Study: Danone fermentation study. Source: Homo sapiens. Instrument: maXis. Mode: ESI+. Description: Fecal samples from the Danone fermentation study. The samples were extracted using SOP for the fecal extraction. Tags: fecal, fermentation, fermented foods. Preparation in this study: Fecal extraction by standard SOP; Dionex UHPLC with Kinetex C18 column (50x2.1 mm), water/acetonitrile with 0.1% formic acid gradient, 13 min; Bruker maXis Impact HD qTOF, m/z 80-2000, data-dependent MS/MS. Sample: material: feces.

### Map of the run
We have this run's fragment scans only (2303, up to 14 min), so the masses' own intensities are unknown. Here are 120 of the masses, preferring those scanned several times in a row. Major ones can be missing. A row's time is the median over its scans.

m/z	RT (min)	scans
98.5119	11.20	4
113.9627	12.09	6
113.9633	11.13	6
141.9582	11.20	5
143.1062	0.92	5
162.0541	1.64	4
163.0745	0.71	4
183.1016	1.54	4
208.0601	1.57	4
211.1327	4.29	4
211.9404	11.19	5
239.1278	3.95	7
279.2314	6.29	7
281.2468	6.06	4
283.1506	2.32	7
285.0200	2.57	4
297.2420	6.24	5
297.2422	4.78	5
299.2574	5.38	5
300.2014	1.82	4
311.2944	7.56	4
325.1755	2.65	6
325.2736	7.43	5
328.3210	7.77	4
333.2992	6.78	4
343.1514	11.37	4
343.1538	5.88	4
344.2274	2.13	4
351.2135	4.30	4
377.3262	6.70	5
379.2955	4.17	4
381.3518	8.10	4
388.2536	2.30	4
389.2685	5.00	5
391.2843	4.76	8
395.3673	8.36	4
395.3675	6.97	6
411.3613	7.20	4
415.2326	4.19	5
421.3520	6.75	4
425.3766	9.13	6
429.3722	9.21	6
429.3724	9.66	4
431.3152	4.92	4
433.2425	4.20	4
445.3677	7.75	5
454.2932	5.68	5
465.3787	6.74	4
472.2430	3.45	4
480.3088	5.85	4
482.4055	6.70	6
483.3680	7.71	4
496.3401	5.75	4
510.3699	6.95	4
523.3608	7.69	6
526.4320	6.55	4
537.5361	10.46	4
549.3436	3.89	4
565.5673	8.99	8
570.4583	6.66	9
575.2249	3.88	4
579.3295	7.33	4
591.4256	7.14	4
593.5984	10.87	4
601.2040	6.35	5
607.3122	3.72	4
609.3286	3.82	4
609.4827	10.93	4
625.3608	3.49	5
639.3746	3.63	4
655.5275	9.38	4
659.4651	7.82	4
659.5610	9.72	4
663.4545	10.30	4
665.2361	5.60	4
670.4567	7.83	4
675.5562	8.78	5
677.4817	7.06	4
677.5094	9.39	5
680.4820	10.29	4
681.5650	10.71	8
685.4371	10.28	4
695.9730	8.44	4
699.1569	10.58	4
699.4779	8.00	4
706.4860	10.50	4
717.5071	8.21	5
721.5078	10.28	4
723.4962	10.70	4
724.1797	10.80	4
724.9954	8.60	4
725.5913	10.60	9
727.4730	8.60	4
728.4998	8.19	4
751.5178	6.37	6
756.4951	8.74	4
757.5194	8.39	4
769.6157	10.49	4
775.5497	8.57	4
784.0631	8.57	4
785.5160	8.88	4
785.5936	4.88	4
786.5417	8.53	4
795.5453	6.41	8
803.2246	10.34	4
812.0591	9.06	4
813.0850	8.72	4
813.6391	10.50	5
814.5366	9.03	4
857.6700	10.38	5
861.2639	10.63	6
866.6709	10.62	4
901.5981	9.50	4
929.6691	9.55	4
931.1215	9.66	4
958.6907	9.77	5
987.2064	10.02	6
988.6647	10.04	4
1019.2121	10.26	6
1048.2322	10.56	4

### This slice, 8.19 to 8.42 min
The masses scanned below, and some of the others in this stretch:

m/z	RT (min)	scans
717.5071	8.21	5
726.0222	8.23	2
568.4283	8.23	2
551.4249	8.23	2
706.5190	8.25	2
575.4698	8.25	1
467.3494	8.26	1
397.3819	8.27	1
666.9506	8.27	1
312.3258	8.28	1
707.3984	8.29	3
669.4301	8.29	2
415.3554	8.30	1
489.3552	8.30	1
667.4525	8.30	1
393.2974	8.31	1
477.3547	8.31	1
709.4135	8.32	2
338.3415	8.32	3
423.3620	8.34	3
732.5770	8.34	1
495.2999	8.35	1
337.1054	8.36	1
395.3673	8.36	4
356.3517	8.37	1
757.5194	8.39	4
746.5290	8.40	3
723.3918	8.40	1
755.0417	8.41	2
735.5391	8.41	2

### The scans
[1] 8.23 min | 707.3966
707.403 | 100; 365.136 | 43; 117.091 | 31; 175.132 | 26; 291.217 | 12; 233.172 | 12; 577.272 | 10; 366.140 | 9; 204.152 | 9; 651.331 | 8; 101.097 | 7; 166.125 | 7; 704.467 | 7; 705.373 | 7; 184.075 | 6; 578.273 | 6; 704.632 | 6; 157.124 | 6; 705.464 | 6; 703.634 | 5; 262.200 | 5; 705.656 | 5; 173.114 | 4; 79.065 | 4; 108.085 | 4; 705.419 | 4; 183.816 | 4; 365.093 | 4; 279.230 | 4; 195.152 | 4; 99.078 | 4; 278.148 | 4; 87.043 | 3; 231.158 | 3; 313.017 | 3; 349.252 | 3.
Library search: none. Formula: undetermined. Losses from the precursor: C4H8 to 651.331. Fragments with one fitting formula: 117.091 C6H13O2+, 101.097 C6H13O+, 87.043 C4H7O2+.

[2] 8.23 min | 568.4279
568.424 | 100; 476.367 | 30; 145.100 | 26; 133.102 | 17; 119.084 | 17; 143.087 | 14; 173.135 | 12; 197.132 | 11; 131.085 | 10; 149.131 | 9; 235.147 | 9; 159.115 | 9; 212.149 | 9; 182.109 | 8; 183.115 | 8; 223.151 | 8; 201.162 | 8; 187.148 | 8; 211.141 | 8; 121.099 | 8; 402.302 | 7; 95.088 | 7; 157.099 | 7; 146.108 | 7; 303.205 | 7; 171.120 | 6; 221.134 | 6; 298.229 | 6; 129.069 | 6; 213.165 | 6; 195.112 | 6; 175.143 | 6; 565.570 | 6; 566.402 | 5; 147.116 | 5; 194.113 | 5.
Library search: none. Formula: undetermined. Fragments with one fitting formula: 147.116 C11H15+, 145.100 C11H13+, 133.102 C10H13+, 131.085 C10H11+, 129.069 C10H9+.

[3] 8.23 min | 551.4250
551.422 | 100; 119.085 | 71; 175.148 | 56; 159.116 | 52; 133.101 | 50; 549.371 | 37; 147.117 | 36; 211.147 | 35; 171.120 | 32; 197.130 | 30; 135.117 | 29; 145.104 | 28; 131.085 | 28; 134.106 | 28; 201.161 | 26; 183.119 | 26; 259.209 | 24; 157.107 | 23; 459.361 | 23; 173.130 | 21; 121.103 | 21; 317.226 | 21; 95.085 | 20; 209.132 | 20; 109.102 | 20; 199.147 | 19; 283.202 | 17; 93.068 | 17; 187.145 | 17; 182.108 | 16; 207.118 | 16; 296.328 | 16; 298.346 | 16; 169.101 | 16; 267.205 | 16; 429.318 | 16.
The ion is C40H55O+.

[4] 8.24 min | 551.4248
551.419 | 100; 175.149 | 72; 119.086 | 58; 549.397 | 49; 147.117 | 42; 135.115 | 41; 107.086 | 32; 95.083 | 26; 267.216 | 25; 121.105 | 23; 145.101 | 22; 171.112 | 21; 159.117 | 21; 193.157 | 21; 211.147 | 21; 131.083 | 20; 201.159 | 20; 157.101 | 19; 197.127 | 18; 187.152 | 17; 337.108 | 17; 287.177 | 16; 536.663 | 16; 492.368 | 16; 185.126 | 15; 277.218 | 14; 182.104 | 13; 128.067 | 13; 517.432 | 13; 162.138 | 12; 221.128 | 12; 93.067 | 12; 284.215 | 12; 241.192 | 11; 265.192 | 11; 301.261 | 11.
Ion formula probably C40H55O+.

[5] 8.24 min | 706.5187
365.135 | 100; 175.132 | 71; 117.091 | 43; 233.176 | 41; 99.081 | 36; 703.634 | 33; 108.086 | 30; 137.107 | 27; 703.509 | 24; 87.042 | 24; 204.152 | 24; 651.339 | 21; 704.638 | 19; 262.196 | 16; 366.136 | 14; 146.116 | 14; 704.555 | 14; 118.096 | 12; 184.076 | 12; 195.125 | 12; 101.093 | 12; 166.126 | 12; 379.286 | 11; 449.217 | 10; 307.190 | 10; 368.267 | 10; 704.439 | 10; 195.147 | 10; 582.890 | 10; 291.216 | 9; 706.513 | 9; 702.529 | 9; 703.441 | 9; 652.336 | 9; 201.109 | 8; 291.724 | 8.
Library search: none. Formula: undetermined. Fragments with one fitting formula: 137.107 C8H13N2+, 99.081 C6H11O+.

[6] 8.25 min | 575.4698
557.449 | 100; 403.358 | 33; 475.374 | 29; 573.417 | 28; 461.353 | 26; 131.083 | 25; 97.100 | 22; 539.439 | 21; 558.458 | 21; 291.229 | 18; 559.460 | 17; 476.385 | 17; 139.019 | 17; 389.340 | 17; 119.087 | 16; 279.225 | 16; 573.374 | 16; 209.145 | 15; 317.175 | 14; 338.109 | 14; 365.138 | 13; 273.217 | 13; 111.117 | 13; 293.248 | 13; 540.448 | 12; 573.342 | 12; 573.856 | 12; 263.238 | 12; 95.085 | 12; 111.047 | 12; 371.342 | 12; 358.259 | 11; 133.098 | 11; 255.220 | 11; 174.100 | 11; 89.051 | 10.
Ion formula probably C36H63O5+. This scan alone may not settle the call. Some main peaks are unassigned, so the spectrum may be mixed.

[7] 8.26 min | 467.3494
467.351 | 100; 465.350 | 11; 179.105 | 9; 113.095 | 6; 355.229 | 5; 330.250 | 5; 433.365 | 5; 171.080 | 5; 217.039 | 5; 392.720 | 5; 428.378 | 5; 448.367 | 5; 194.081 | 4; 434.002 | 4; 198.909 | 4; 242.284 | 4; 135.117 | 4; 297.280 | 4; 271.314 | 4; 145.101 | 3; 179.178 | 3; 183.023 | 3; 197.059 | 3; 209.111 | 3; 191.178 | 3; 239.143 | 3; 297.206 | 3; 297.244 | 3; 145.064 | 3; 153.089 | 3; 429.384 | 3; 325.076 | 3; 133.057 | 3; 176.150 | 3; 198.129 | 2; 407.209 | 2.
The ion is C29H48NaO3+. Another ion of the same compound would help confirm this.

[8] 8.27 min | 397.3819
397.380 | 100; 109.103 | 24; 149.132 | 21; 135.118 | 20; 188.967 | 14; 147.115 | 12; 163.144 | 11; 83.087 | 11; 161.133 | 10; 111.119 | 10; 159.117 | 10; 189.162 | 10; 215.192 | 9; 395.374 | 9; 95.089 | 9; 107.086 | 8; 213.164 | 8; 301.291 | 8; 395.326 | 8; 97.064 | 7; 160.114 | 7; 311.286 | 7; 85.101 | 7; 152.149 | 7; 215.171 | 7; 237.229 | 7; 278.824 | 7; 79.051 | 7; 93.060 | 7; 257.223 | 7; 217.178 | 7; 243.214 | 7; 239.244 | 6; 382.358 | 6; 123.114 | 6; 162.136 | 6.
Ion formula probably C29H49+.

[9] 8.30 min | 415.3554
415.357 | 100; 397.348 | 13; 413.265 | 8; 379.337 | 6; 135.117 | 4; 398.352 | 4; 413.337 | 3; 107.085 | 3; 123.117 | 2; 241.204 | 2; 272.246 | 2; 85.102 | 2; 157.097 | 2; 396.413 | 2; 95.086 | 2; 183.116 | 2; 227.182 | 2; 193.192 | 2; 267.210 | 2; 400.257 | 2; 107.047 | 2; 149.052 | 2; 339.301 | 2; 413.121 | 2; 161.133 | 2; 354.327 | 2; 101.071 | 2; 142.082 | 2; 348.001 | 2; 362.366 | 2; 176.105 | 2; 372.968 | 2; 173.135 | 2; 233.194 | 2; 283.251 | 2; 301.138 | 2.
Ion formula probably C28H47O2+.

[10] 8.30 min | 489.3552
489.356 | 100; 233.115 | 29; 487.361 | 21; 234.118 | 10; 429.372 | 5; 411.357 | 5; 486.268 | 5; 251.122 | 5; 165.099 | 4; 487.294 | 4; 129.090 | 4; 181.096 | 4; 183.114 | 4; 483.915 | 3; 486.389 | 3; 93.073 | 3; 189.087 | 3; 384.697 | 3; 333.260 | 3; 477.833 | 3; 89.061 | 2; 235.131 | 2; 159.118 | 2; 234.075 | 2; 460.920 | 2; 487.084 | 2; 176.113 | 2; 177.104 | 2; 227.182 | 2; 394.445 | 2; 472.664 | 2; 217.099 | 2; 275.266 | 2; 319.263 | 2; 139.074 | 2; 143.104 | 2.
Ion formula probably C30H49O5+. This scan alone may not settle the call.

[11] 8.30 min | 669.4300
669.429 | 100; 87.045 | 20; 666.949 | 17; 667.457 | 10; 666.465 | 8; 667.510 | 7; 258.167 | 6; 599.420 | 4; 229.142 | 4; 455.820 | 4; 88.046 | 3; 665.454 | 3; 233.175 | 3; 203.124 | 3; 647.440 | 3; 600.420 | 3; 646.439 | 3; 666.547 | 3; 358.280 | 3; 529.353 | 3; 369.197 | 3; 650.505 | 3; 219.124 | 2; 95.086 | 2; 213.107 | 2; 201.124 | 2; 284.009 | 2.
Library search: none. Formula: undetermined. Fragments with one fitting formula: 95.086 C7H11+, 87.045 C4H7O2+.

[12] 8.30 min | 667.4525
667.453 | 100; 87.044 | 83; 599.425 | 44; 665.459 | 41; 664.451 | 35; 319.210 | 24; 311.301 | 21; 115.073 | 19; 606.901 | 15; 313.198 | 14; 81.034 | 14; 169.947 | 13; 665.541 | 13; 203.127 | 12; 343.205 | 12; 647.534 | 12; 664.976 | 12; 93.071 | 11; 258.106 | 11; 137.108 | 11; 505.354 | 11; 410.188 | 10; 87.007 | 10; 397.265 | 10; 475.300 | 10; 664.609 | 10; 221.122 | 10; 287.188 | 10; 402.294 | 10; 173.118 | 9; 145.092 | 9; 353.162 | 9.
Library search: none. Formula: undetermined. Fragments with one fitting formula: 93.071 C7H9+, 87.044 C4H7O2+, 87.007 C3H3O3+.

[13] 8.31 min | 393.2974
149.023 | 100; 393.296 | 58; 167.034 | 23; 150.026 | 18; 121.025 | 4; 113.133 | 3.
Likely formula C22H42O4 ([M+Na]+, ion C22H42NaO4+).

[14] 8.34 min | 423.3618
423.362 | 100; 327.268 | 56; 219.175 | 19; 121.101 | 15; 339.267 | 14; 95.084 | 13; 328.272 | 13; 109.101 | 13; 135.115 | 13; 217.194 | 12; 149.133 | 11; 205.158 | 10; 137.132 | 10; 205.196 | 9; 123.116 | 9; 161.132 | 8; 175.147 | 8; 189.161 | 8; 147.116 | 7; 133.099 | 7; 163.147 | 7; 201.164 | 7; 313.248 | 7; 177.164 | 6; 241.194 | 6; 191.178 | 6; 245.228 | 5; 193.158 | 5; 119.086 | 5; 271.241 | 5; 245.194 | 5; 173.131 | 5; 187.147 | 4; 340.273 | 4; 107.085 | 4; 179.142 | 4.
Likely formula C30H46O ([M+H]+, ion C30H47O+).

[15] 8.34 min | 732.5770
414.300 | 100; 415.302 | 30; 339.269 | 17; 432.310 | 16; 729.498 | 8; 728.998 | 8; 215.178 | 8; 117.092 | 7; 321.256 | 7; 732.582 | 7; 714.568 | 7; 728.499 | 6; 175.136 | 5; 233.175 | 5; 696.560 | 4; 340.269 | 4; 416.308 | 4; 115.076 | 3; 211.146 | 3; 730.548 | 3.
Likely formula C44H77NO7 ([M+H]+, ion C44H78NO7+).
Chance of each structure for C44H77NO7 [M+H]+:
CCCCCCC(O)CCCCCCCCCCC(=O)OC1CCC2(C)C(CCC3C2CC(O)C2(C)C(C(C)CCC(=O)NCC(=O)O)CCC32)C1 (in silico): 0.17
CCCCCCCCCCCCCCCC(O)CC(=O)OC1CCC2(C)C(CCC3C2CC(O)C2(C)C(C(C)CCC(=O)NCC(=O)O)CCC32)C1 (in silico): 0.04
none of these: 0.79

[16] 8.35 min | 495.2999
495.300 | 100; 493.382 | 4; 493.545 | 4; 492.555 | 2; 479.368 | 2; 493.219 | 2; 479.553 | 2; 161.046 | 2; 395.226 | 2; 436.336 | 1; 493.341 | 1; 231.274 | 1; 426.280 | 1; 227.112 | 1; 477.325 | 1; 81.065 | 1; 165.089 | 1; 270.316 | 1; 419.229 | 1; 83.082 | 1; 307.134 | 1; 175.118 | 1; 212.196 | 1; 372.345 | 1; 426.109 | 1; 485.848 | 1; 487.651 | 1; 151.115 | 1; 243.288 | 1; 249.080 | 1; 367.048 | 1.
The ion is C29H45NaO3P+. Another ion of the same compound would help confirm this.

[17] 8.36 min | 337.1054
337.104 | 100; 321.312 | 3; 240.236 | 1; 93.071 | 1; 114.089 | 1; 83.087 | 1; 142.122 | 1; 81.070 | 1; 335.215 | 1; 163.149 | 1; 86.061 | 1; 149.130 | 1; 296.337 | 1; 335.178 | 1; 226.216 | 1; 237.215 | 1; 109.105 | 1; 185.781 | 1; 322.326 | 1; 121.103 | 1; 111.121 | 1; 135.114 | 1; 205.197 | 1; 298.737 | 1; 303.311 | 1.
Ion formula probably C18H18NaO5+. This scan alone may not settle the call.

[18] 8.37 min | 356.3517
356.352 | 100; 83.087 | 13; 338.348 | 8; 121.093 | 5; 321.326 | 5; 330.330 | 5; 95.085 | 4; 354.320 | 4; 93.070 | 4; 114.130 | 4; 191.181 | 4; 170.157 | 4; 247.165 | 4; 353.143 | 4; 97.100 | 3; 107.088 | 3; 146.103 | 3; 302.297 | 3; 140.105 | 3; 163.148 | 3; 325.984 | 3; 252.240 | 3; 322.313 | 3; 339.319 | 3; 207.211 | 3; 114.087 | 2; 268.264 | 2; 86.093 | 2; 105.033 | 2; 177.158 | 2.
Ion formula probably C22H46NO2+.

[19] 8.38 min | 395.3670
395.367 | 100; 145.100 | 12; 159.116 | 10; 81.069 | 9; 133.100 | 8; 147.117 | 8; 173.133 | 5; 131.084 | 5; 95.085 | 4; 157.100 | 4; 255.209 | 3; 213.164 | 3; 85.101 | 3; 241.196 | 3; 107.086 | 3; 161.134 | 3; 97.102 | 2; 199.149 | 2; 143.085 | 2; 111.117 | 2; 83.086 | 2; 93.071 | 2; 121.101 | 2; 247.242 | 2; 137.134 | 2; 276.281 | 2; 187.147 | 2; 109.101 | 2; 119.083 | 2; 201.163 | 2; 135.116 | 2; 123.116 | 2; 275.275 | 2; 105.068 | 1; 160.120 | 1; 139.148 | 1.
Ion formula probably C29H47+.
Chance of each structure:
Ikshusterol, CCC(CCC(C)C1CCC2C3C(O)C=C4CC(O)CCC4(C)C3CCC12C)C(C)C as [M+H-2H2O]+: 0.19
Stigmast-4-ene-3,6-diol, CCC(CCC(C)C1CCC2C3CC(O)C4=CC(O)CCC4(C)C3CCC12C)C(C)C as [M+H-2H2O]+: 0.04
CCC(CCC(C)C1CCC2C3C=CC4=CC=CCC4(C)C3CCC12C)C(C)C as [M+H]+: 0.04
none of these: 0.73

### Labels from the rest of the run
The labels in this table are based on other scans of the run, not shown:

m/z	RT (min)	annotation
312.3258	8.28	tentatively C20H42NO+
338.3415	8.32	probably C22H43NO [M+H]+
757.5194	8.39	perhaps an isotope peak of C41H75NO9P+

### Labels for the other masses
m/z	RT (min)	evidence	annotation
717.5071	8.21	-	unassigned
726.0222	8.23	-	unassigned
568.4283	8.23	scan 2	unassigned
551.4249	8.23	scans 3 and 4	C40H55O+
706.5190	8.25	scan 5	unassigned
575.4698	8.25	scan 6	tentatively C36H63O5+ (the spectrum may be mixed)
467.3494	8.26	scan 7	probably C29H48NaO3+
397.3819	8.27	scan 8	tentatively C29H49+
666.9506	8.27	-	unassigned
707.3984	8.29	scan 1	unassigned
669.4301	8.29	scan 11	unassigned
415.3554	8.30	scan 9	tentatively C28H47O2+
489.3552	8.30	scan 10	tentatively C30H49O5+
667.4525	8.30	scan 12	unassigned
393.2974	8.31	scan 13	probably C22H42O4 [M+Na]+
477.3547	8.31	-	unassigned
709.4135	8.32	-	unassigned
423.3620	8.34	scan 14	probably C30H46O [M+H]+
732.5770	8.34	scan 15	probably C44H77NO7 [M+H]+
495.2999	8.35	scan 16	probably C29H45NaO3P+
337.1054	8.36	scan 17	tentatively C18H18NaO5+
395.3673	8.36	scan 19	tentatively C29H47+
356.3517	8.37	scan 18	tentatively C22H46NO2+
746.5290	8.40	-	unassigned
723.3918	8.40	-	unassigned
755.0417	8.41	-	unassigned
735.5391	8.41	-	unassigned